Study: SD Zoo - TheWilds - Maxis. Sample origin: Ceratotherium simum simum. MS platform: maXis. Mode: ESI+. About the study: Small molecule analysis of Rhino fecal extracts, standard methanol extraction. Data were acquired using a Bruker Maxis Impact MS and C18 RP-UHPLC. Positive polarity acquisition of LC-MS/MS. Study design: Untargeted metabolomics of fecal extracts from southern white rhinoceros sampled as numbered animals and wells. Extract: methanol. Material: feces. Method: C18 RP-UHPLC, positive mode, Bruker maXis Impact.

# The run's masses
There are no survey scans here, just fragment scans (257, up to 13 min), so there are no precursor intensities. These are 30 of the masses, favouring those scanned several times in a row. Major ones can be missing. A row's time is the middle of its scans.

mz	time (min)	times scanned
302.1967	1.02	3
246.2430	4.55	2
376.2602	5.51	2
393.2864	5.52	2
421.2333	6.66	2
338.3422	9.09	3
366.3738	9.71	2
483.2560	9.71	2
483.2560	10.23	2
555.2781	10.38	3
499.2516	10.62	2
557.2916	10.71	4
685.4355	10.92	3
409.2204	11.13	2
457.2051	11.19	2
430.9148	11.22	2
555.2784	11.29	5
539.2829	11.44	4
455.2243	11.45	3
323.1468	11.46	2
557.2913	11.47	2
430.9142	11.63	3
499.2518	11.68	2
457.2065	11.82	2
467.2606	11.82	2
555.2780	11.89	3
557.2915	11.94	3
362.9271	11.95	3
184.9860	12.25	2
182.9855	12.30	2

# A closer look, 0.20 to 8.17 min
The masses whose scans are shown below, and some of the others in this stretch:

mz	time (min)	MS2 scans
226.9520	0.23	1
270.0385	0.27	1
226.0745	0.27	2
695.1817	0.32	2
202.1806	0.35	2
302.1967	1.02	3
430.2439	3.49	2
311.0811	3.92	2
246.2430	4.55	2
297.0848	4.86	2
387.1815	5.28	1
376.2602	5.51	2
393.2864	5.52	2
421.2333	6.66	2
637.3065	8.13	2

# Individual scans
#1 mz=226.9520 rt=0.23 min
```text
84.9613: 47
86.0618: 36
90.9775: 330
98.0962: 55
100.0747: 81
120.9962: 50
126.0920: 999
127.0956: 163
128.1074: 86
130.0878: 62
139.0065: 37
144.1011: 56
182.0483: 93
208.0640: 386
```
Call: No formula scored well. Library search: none.

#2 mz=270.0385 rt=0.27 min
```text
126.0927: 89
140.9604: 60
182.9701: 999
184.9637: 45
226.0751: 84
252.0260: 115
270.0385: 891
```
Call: Formula candidates: C7H13NO8P+, score 0.71. If right, neutral C7H12NO8P, [M+H]+. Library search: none.

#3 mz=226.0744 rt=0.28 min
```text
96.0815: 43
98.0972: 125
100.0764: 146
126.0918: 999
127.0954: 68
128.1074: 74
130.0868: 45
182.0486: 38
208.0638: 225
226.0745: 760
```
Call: Neutral losses: H2O to 208.0638. [M+H]+ of C7H15NO5S, probably 2-Hydroxy-3-morpholinopropanesulfonic acid, O=S(=O)(O)CC(O)CN1CCOCC1. Likely class: Oxazinanes.
Possible structures for C7H15NO5S [M+H]+ (probability):
2-Hydroxy-3-morpholinopropanesulfonic acid, O=S(=O)(O)CC(O)CN1CCOCC1 (77%)
something else (23%)

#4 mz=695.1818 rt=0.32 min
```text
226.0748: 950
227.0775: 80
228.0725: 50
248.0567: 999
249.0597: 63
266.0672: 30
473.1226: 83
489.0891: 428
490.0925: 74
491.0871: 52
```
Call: Formula candidates: C25H36N4O17P+, score 0.09. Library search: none.

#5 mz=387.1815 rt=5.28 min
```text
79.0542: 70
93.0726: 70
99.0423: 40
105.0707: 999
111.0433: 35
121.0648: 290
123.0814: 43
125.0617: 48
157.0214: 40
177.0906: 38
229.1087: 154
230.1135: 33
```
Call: Likely formula C22H26O6 ([M+H]+, ion C22H27O6+).
Possible structures for C22H26O6 [M+H]+ (probability):
Cc1ccc(C2OC3COC(c4ccc(C)cc4)OC3C(C(O)CO)O2)cc1 (51%)
Cc1ccc(C2OCC(C3OC(c4ccc(C)cc4)OC3C(O)CO)O2)cc1 (5%)
Cc1ccc(C2OCC(C(O)C(O)C3COC(c4ccc(C)cc4)O3)O2)cc1 (4%)
something else (40%)

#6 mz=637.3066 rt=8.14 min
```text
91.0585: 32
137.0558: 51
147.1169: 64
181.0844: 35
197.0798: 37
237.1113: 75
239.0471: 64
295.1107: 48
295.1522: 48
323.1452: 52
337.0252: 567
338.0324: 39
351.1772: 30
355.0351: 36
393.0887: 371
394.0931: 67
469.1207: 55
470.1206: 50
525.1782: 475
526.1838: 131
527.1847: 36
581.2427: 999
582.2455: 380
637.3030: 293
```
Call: Ion formula probably C33H51O8P2+.
Possible structures for C33H50O8P2 [M+H]+ (probability):
CC(C)(C)c1ccc(OP2(=O)OCC3(CO2)COP(=O)(Oc2ccc(C(C)(C)C)cc2C(C)(C)C)OC3)c(C(C)(C)C)c1 (47%)
something else (53%)

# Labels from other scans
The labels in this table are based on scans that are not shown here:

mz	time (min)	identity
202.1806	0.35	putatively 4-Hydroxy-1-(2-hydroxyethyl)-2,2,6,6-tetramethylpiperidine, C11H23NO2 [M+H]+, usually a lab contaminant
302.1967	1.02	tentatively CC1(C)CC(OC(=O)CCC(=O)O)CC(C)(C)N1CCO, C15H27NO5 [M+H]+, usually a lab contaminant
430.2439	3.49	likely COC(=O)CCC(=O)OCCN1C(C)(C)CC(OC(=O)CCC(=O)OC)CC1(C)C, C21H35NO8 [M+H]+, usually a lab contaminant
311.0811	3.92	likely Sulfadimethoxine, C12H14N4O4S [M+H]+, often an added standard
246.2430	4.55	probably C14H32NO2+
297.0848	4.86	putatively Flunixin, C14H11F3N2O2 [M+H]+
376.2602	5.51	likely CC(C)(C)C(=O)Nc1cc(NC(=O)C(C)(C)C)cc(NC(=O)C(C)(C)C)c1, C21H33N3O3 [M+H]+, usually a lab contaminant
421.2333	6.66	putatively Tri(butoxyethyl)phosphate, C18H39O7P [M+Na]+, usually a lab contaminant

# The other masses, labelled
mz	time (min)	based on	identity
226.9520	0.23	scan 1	not assigned
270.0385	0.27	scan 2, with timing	probably [M+2Na-H]+ of the molecule that gives 226.0745 (likely 2-Hydroxy-3-morpholinopropanesulfonic acid), usually a lab contaminant
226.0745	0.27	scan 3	likely 2-Hydroxy-3-morpholinopropanesulfonic acid, C7H15NO5S [M+H]+, usually a lab contaminant
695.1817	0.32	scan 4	not assigned
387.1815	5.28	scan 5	probably C22H26O6 [M+H]+
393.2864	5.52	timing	probably [M+NH4]+ of the molecule that gives 376.2602 (C21H33N3O3), usually a lab contaminant
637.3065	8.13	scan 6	tentatively C33H51O8P2+

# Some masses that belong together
- At 0.27 min, 2 masses probably come from one molecule, likely 2-Hydroxy-3-morpholinopropanesulfonic acid (C7H15NO5S), usually a lab contaminant: 226.0745 [M+H]+ and 270.0385 [M+2Na-H]+.
- At 5.51 min, 2 masses probably come from one molecule, likely CC(C)(C)C(=O)Nc1cc(NC(=O)C(C)(C)C)cc(NC(=O)C(C)(C)C)c1 (C21H33N3O3), usually a lab contaminant: 376.2602 [M+H]+ and 393.2864 [M+NH4]+.